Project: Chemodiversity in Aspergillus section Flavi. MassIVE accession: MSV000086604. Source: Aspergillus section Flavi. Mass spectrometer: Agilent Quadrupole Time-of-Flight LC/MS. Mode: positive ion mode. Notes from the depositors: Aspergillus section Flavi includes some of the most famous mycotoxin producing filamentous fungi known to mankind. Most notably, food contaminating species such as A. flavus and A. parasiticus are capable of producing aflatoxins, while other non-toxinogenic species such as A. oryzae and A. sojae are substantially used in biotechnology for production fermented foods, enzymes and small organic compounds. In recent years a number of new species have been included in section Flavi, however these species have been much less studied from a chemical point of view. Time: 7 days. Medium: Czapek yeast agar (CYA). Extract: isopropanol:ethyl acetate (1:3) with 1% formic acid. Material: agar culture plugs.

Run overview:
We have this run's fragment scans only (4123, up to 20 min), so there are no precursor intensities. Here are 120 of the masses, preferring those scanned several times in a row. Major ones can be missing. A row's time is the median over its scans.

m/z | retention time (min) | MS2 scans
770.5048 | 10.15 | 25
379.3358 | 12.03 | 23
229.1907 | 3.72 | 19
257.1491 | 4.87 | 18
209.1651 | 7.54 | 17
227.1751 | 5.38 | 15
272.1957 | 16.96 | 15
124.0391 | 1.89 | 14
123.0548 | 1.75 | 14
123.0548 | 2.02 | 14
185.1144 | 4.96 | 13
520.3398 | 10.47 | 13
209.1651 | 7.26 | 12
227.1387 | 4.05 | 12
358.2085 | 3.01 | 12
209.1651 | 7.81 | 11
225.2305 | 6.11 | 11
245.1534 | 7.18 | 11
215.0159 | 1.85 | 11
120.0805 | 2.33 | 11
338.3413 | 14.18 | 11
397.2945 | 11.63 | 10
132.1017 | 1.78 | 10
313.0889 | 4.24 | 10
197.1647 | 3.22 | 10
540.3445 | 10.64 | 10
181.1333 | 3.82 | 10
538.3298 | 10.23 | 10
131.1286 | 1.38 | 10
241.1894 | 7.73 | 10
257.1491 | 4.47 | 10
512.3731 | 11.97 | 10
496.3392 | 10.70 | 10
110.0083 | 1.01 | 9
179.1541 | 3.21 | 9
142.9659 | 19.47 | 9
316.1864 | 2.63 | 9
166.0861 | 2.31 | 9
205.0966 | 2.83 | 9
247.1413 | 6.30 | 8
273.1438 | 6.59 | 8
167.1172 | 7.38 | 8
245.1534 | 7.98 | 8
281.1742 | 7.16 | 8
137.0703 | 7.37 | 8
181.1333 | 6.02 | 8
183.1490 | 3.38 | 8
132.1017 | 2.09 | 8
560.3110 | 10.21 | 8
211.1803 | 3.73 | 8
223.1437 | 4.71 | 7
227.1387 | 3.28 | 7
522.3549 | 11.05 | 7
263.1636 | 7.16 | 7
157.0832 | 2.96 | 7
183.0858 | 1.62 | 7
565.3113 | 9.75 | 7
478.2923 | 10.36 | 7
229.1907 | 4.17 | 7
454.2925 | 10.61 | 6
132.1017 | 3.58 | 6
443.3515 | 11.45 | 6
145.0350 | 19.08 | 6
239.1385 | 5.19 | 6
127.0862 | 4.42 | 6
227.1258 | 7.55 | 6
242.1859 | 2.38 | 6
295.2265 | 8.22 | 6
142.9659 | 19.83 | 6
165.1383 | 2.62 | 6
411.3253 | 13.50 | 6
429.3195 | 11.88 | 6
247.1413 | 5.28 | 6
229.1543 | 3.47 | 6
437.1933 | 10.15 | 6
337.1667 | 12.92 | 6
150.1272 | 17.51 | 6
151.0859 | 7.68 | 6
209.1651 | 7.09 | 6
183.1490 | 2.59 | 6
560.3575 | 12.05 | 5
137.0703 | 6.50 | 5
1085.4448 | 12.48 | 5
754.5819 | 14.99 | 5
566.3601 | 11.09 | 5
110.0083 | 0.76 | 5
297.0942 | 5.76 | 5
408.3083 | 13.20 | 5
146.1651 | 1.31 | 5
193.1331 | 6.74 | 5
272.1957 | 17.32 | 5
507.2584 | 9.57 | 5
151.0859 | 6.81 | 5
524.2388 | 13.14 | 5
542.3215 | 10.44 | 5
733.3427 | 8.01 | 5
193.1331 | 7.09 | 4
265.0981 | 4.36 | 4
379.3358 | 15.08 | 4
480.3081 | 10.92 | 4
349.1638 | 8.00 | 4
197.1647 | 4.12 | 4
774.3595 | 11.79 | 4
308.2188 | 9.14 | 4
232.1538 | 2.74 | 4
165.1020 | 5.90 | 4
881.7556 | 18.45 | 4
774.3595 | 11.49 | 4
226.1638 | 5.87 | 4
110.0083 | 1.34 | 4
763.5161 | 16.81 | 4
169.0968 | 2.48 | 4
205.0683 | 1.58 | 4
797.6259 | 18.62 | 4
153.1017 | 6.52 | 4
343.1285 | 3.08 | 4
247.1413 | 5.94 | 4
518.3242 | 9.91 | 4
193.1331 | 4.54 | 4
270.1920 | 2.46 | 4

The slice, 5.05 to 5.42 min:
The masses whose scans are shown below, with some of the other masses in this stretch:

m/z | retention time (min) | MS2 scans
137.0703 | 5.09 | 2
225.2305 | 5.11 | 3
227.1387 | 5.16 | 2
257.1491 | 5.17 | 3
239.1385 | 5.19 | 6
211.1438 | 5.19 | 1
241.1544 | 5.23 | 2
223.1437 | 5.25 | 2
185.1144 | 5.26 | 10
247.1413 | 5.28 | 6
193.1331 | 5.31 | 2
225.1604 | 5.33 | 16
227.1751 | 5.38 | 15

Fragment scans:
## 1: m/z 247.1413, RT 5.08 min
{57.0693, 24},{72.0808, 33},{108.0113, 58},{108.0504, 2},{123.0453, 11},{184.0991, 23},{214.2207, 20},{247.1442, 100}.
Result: Low-mass fragments fit 72.0808 C4H10N+, 57.0693 C4H9+. Formula: undetermined. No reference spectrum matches.

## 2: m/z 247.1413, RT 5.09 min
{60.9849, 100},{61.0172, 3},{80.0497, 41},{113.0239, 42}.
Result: The ion is C12H20N2NaO2+. Another ion of the same compound would help confirm this. Much of the strong signal is not assigned to this ion.

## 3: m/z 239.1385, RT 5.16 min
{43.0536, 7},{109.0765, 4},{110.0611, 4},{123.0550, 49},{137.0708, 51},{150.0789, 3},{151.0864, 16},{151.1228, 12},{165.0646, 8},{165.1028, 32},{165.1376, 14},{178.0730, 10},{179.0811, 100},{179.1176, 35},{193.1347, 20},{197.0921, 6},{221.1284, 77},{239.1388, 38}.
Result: The ion is C12H19N2O3+. Confidence 1.00. Class: Diazines.
Fragment ions:
  43.0536 C3H7+
  123.0550 C6H7N2O+
  137.0708 C7H9N2O+
  151.0864 C8H11N2O+
  151.1228 C9H15N2+
  165.0646 C8H9N2O2+
  165.1028 C9H13N2O+
  165.1376 C10H17N2+
  178.0730 C9H10N2O2+•
  179.0811 C9H11N2O2+
  179.1176 C10H15N2O+
  197.0921 C9H13N2O3+
  221.1284 C12H17N2O2+
  239.1388 C12H19N2O3+ (precursor)

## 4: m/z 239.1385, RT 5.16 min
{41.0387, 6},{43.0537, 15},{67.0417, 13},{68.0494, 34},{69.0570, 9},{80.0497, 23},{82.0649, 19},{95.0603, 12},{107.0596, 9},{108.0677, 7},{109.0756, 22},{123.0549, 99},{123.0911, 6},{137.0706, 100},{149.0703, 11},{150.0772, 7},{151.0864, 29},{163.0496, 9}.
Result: C12H19N2O3+; most likely C12H18N2O3 as [M+H]+. No structure assigned. Confidence 0.99. Class: Diazines.
Fragment ions:
  41.0387 C3H5+
  43.0537 C3H7+
  68.0494 C4H6N+
  80.0497 C5H6N+
  82.0649 C5H8N+
  95.0603 C5H7N2+
  107.0596 C6H7N2+
  109.0756 C6H9N2+
  123.0549 C6H7N2O+
  123.0911 C7H11N2+
  137.0706 C7H9N2O+
  149.0703 C8H9N2O+
  151.0864 C8H11N2O+

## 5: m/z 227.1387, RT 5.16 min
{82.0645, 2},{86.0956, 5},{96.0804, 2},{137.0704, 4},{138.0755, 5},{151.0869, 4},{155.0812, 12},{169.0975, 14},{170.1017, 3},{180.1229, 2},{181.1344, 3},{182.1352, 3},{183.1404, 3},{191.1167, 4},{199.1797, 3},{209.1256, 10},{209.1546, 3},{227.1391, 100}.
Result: The ion is C11H19N2O3+. Confidence 0.98.
Fragment ions:
  82.0645 C5H8N+
  86.0956 C5H12N+
  96.0804 C6H10N+
  137.0704 C7H9N2O+
  151.0869 C8H11N2O+
  155.0812 C7H11N2O2+
  169.0975 C8H13N2O2+
  191.1167 C11H15N2O+
  227.1391 C11H19N2O3+ (precursor)
Candidates for C11H18N2O3 [M+H]+, with the chance of each:
  [2-(2,2,6-trimethylmorpholin-4-yl)-1,3-oxazol-4-yl]methanol, CC1CN(c2nc(CO)co2)CC(C)(C)O1 (0.07)
  Mutaaspergillic acid, CC(C)Cc1ncc(C(C)(C)O)n(O)c1=O (0.04)
  none of these (0.89)

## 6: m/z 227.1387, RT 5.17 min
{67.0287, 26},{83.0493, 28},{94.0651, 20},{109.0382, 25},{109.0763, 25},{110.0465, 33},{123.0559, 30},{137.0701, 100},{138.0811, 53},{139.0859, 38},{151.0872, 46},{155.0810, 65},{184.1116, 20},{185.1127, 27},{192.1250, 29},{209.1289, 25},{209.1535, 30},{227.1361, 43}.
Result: C11H19N2O3+; most likely C11H18N2O3 as [M+H]+. No structure assigned. Confidence 0.80.
Fragment ions:
  67.0287 C3H3N2+
  83.0493 C5H7O+
  94.0651 C6H8N+
  109.0763 C6H9N2+
  110.0465 C5H6N2O+•
  123.0559 C6H7N2O+
  137.0701 C7H9N2O+
  139.0859 C7H11N2O+
  155.0810 C7H11N2O2+
  192.1250 C11H16N2O+•
  209.1289 C11H17N2O2+
  227.1361 C11H19N2O3+ (precursor)

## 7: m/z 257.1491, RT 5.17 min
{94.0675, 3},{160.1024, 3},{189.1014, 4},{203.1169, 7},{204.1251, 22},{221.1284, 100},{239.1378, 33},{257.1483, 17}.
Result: C12H21N2O4+; most likely C12H20N2O4 as [M+H]+. No structure assigned. Confidence 0.94. Class: Diazines.
Fragment ions:
  203.1169 C12H15N2O+
  204.1251 C12H16N2O+•
  221.1284 C12H17N2O2+
  239.1378 C12H19N2O3+
  257.1483 C12H21N2O4+ (precursor)

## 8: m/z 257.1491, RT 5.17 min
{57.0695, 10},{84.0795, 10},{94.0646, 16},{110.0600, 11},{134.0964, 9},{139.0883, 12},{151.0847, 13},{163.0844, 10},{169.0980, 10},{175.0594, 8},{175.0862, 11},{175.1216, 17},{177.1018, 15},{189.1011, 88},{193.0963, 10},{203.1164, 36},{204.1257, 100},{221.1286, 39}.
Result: C12H21N2O4+; most likely C12H20N2O4 as [M+H]+. No structure assigned. Confidence 0.73. Class: Diazines.
Fragment ions:
  57.0695 C4H9+
  94.0646 C6H8N+
  110.0600 C6H8NO+
  134.0964 C9H12N+
  175.0862 C10H11N2O+
  175.1216 C11H15N2+
  177.1018 C10H13N2O+
  189.1011 C11H13N2O+
  193.0963 C10H13N2O2+
  203.1164 C12H15N2O+
  204.1257 C12H16N2O+•
  221.1286 C12H17N2O2+

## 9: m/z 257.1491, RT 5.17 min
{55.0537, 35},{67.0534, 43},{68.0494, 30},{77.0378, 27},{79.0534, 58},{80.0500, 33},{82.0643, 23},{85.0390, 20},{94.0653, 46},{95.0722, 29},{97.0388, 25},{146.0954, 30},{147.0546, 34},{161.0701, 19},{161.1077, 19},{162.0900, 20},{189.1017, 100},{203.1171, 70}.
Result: C12H21N2O4+; most likely C12H20N2O4 as [M+H]+. No structure assigned. Confidence 0.89. Class: Diazines. A better scan would help confirm this.
Fragment ions:
  55.0537 C4H7+
  67.0534 C5H7+
  68.0494 C4H6N+
  77.0378 C6H5+
  79.0534 C6H7+
  80.0500 C5H6N+
  82.0643 C5H8N+
  85.0390 C3H5N2O+
  94.0653 C6H8N+
  97.0388 C4H5N2O+
  146.0954 C10H12N+
  161.0701 C9H9N2O+
  161.1077 C10H13N2+
  162.0900 C10H12NO+
  189.1017 C11H13N2O+
  203.1171 C12H15N2O+

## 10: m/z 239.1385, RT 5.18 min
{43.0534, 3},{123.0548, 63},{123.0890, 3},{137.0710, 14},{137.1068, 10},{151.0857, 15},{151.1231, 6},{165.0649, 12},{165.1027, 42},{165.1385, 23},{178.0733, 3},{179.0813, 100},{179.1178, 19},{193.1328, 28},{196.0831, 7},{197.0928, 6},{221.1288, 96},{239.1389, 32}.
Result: The ion is C12H19N2O3+. Confidence 1.00. Class: Diazines.
Fragment ions:
  123.0548 C6H7N2O+
  137.0710 C7H9N2O+
  137.1068 C8H13N2+
  151.0857 C8H11N2O+
  151.1231 C9H15N2+
  165.0649 C8H9N2O2+
  165.1027 C9H13N2O+
  165.1385 C10H17N2+
  179.0813 C9H11N2O2+
  179.1178 C10H15N2O+
  193.1328 C11H17N2O+
  221.1288 C12H17N2O2+
  239.1389 C12H19N2O3+ (precursor)

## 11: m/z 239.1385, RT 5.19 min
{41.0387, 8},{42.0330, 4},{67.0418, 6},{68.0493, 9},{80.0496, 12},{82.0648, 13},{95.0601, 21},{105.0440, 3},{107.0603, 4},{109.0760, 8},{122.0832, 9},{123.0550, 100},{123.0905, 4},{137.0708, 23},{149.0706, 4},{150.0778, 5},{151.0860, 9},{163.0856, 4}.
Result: C12H19N2O3+; most likely C12H18N2O3 as [M+H]+. No structure assigned. Confidence 0.99. Class: Diazines.
Fragment ions:
  41.0387 C3H5+
  42.0330 C2H4N+
  68.0493 C4H6N+
  80.0496 C5H6N+
  82.0648 C5H8N+
  95.0601 C5H7N2+
  107.0603 C6H7N2+
  109.0760 C6H9N2+
  123.0550 C6H7N2O+
  123.0905 C7H11N2+
  137.0708 C7H9N2O+
  151.0860 C8H11N2O+
  163.0856 C9H11N2O+

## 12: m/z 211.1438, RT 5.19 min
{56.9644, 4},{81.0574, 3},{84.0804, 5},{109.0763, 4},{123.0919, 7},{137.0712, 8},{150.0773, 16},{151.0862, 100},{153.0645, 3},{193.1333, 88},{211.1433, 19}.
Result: C11H19N2O2+; most likely C11H18N2O2 as [M+H]+. No structure assigned. Confidence 0.98. Class: Diazines.
Fragment ions:
  84.0804 C5H10N+
  109.0763 C6H9N2+
  123.0919 C7H11N2+
  137.0712 C7H9N2O+
  151.0862 C8H11N2O+
  193.1333 C11H17N2O+
  211.1433 C11H19N2O2+ (precursor)
Candidates for C11H18N2O2 [M+H]+, with the chance of each:
  CC(C)Cc1ncc(C(C)(C)O)[nH]c1=O (0.40)
  1-hydroxy-6-(2-methylpropyl)-3-propan-2-ylpyrazin-2-one, CC(C)Cc1cnc(C(C)C)c(=O)n1O (0.04)
  none of these (0.56)

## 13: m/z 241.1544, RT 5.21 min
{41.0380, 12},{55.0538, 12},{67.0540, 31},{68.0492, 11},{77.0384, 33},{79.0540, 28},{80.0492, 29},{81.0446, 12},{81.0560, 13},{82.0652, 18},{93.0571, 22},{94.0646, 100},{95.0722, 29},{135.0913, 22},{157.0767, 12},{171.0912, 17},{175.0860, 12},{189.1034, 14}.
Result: C12H21N2O3+; most likely C12H20N2O3 as [M+H]+. No structure assigned. Confidence 0.81.
Fragment ions:
  41.0380 C3H5+
  55.0538 C4H7+
  67.0540 C5H7+
  68.0492 C4H6N+
  77.0384 C6H5+
  79.0540 C6H7+
  80.0492 C5H6N+
  81.0446 C4H5N2+
  82.0652 C5H8N+
  93.0571 C6H7N+•
  94.0646 C6H8N+
  135.0913 C8H11N2+
  171.0912 C11H11N2+
  175.0860 C10H11N2O+

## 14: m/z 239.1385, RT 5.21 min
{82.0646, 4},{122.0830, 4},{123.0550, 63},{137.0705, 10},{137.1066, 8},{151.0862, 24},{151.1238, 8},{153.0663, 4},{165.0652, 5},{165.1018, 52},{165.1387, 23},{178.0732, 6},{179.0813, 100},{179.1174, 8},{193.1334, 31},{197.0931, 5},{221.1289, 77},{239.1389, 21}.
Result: The ion is C12H19N2O3+. Confidence 1.00. Class: Diazines.
Fragment ions:
  123.0550 C6H7N2O+
  137.0705 C7H9N2O+
  137.1066 C8H13N2+
  151.0862 C8H11N2O+
  165.0652 C8H9N2O2+
  165.1018 C9H13N2O+
  165.1387 C10H17N2+
  179.0813 C9H11N2O2+
  179.1174 C10H15N2O+
  193.1334 C11H17N2O+
  221.1289 C12H17N2O2+
  239.1389 C12H19N2O3+ (precursor)

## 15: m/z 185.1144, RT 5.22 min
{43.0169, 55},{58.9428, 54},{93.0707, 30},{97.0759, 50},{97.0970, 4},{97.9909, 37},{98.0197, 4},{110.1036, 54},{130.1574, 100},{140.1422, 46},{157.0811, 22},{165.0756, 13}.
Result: The ion is C8H18NaO3+. Another ion of the same compound would help confirm this. Much of the strong signal is not assigned to this ion.

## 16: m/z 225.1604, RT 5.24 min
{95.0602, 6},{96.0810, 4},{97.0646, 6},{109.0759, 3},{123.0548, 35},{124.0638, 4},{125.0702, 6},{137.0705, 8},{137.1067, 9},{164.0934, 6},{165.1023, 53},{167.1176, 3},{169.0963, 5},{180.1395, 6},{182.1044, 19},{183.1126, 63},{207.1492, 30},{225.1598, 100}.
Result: Tentative composition C12H21N2O2+. Confidence 0.85.
Fragment ions:
  95.0602 C5H7N2+
  96.0810 C6H10N+
  97.0646 C6H9O+
  109.0759 C6H9N2+
  123.0548 C6H7N2O+
  125.0702 C6H9N2O+
  137.0705 C7H9N2O+
  137.1067 C8H13N2+
  165.1023 C9H13N2O+
  167.1176 C9H15N2O+
  169.0963 C8H13N2O2+
  182.1044 C9H14N2O2+•
  183.1126 C9H15N2O2+
  207.1492 C12H19N2O+
  225.1598 C12H21N2O2+ (precursor)

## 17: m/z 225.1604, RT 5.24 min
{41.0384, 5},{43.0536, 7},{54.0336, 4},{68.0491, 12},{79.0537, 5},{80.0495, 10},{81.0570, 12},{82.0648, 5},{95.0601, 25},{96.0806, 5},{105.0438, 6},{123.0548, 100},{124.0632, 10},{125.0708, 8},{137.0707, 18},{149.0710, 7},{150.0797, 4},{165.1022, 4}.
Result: C12H21N2O2+; most likely C12H20N2O2 as [M+H]+. No structure assigned. Confidence 0.92.
Fragment ions:
  41.0384 C3H5+
  43.0536 C3H7+
  68.0491 C4H6N+
  79.0537 C6H7+
  80.0495 C5H6N+
  82.0648 C5H8N+
  95.0601 C5H7N2+
  96.0806 C6H10N+
  105.0438 C6H5N2+
  123.0548 C6H7N2O+
  124.0632 C6H8N2O+•
  125.0708 C6H9N2O+
  137.0707 C7H9N2O+
  165.1022 C9H13N2O+
Candidates for C12H20N2O2 [M+H]+, with the chance of each:
  Neoaspergillic acid, CC(C)Cc1ncc(CC(C)C)n(O)c1=O (0.08)
  Ochramide A, CC(C)Cc1cnc(C(O)C(C)C)c(=O)[nH]1 (0.05)
  none of these (0.87)

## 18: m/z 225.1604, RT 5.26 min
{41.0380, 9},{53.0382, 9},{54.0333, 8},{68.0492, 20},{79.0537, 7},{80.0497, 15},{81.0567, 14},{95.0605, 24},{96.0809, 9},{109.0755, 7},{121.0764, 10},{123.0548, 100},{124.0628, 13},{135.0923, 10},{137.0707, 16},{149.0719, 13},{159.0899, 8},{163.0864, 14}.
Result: C12H21N2O2+; most likely C12H20N2O2 as [M+H]+. No structure assigned. Confidence 0.91.
Fragment ions:
  41.0380 C3H5+
  53.0382 C4H5+
  54.0333 C3H4N+
  68.0492 C4H6N+
  79.0537 C6H7+
  80.0497 C5H6N+
  95.0605 C5H7N2+
  96.0809 C6H10N+
  109.0755 C6H9N2+
  121.0764 C7H9N2+
  123.0548 C6H7N2O+
  124.0628 C6H8N2O+•
  135.0923 C8H11N2+
  137.0707 C7H9N2O+
  163.0864 C9H11N2O+
Candidates for C12H20N2O2 [M+H]+, with the chance of each:
  Neoaspergillic acid, CC(C)Cc1ncc(CC(C)C)n(O)c1=O (0.08)
  Ochramide A, CC(C)Cc1cnc(C(O)C(C)C)c(=O)[nH]1 (0.05)
  none of these (0.87)

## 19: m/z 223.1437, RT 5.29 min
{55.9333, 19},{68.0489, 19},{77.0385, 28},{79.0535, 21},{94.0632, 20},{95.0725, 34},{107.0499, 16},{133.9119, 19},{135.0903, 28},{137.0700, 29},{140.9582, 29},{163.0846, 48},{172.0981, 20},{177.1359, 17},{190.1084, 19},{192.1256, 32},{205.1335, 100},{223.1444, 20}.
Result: The ion is C12H19N2O2+. Confidence 0.93.
Fragment ions:
  68.0489 C4H6N+
  77.0385 C6H5+
  79.0535 C6H7+
  137.0700 C7H9N2O+
  172.0981 C11H12N2+•
  192.1256 C11H16N2O+•
  205.1335 C12H17N2O+
  223.1444 C12H19N2O2+ (precursor)

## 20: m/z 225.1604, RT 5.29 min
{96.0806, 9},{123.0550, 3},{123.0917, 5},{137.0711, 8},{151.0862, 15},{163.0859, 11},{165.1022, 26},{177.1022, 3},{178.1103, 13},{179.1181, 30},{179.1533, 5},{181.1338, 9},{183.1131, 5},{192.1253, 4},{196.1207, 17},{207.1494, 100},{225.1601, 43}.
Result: C12H21N2O2+; most likely C12H20N2O2 as [M+H]+. No structure assigned. Confidence 0.98. Class: Diazines.
Fragment ions:
  96.0806 C6H10N+
  123.0917 C7H11N2+
  137.0711 C7H9N2O+
  151.0862 C8H11N2O+
  163.0859 C9H11N2O+
  165.1022 C9H13N2O+
  178.1103 C10H14N2O+•
  179.1181 C10H15N2O+
  179.1533 C11H19N2+
  181.1338 C10H17N2O+
  183.1131 C9H15N2O2+
  196.1207 C10H16N2O2+•
  207.1494 C12H19N2O+
  225.1601 C12H21N2O2+ (precursor)

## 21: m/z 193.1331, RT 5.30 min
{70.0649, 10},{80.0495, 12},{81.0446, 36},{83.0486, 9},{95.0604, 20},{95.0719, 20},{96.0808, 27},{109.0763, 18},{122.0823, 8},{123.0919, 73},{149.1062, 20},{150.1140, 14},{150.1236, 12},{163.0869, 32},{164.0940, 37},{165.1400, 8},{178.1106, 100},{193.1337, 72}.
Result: The ion is C11H17N2O+. Confidence 0.98.
Fragment ions:
  70.0649 C4H8N+
  80.0495 C5H6N+
  81.0446 C4H5N2+
  95.0604 C5H7N2+
  96.0808 C6H10N+
  109.0763 C6H9N2+
  123.0919 C7H11N2+
  149.1062 C9H13N2+
  150.1140 C9H14N2+•
  163.0869 C9H11N2O+
  164.0940 C9H12N2O+•
  178.1106 C10H14N2O+•
  193.1337 C11H17N2O+ (precursor)

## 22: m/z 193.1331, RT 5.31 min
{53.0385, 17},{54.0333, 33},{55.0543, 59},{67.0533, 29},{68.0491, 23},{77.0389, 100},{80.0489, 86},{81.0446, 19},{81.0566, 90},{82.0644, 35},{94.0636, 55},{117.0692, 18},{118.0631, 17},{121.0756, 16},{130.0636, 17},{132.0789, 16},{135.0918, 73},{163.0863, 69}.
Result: C11H17N2O+; most likely C11H16N2O as [M+H]+. No structure assigned. Confidence 0.86.
Fragment ions:
  53.0385 C4H5+
  54.0333 C3H4N+
  55.0543 C4H7+
  67.0533 C5H7+
  68.0491 C4H6N+
  77.0389 C6H5+
  80.0489 C5H6N+
  81.0446 C4H5N2+
  82.0644 C5H8N+
  117.0692 C9H9+
  121.0756 C7H9N2+
  135.0918 C8H11N2+
  163.0863 C9H11N2O+
Candidates for C11H16N2O [M+H]+, with the chance of each:
  Le-pyrrolopyrazine C, CCC(C)c1ncc2n(c1=O)CCC2 (0.16)
  3,7-di(propan-2-yl)imidazo[5,1-b][1,3]oxazole, CC(C)c1ncn2c(C(C)C)coc12 (0.03)
  none of these (0.81)

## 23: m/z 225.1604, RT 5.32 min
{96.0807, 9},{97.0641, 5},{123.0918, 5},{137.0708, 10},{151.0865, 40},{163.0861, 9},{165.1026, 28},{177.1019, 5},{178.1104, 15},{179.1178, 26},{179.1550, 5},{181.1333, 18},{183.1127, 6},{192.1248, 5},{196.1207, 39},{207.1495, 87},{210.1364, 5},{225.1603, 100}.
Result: C12H21N2O2+; most likely C12H20N2O2 as [M+H]+. No structure assigned. Confidence 0.97. Class: Diazines.
Fragment ions:
  96.0807 C6H10N+
  97.0641 C6H9O+
  123.0918 C7H11N2+
  137.0708 C7H9N2O+
  151.0865 C8H11N2O+
  163.0861 C9H11N2O+
  165.1026 C9H13N2O+
  177.1019 C10H13N2O+
  178.1104 C10H14N2O+•
  179.1178 C10H15N2O+
  181.1333 C10H17N2O+
  183.1127 C9H15N2O2+
  196.1207 C10H16N2O2+•
  207.1495 C12H19N2O+
  225.1603 C12H21N2O2+ (precursor)

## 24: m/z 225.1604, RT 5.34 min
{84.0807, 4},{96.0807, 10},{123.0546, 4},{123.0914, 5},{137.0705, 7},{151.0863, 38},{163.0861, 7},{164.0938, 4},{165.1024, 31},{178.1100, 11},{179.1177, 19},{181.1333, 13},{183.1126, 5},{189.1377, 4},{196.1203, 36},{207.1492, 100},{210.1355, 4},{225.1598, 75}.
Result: C12H21N2O2+; most likely C12H20N2O2 as [M+H]+. No structure assigned. Confidence 0.98. Class: Diazines.
Fragment ions:
  84.0807 C5H10N+
  96.0807 C6H10N+
  123.0546 C6H7N2O+
  123.0914 C7H11N2+
  137.0705 C7H9N2O+
  151.0863 C8H11N2O+
  163.0861 C9H11N2O+
  165.1024 C9H13N2O+
  178.1100 C10H14N2O+•
  179.1177 C10H15N2O+
  181.1333 C10H17N2O+
  183.1126 C9H15N2O2+
  196.1203 C10H16N2O2+•
  207.1492 C12H19N2O+
  225.1598 C12H21N2O2+ (precursor)

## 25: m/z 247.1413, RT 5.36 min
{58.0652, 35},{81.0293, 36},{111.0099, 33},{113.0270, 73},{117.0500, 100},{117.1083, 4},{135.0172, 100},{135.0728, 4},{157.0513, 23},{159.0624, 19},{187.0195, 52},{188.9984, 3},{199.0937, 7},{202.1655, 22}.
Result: Tentative composition C12H20N2NaO2+. Another ion of the same compound would help confirm this.

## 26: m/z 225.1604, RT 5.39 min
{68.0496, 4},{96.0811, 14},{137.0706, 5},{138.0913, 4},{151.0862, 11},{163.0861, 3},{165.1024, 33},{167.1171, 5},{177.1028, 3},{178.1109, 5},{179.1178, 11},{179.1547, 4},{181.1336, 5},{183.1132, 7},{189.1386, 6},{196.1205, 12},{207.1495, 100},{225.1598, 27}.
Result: C12H21N2O2+; most likely C12H20N2O2 as [M+H]+. No structure assigned. Confidence 0.97. Class: Diazines.
Fragment ions:
  96.0811 C6H10N+
  137.0706 C7H9N2O+
  151.0862 C8H11N2O+
  165.1024 C9H13N2O+
  167.1171 C9H15N2O+
  179.1178 C10H15N2O+
  179.1547 C11H19N2+
  181.1336 C10H17N2O+
  183.1132 C9H15N2O2+
  189.1386 C12H17N2+
  196.1205 C10H16N2O2+•
  207.1495 C12H19N2O+
  225.1598 C12H21N2O2+ (precursor)

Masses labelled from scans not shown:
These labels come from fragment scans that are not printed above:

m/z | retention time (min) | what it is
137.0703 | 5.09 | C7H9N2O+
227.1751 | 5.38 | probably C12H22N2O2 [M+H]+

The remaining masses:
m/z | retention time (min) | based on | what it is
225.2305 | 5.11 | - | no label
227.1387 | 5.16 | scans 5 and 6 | probably C11H18N2O3 [M+H]+
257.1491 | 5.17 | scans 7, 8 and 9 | probably C12H20N2O4 [M+H]+
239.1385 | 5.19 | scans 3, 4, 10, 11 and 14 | probably C12H18N2O3 [M+H]+
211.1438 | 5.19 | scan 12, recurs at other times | probably C11H18N2O2 [M+H]+ (perhaps background, or a peak's tail)
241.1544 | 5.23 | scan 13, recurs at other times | probably C12H20N2O3 [M+H]+ (perhaps background, or a peak's tail)
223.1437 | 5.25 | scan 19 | C12H19N2O2+
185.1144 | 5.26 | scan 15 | probably C8H18NaO3+ (the spectrum may be mixed)
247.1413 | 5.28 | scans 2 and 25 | probably C12H20N2NaO2+ (the spectrum may be mixed)
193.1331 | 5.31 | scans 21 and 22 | probably C11H16N2O [M+H]+
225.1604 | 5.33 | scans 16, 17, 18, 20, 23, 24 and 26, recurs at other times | probably C12H20N2O2 [M+H]+ (perhaps background, or a peak's tail)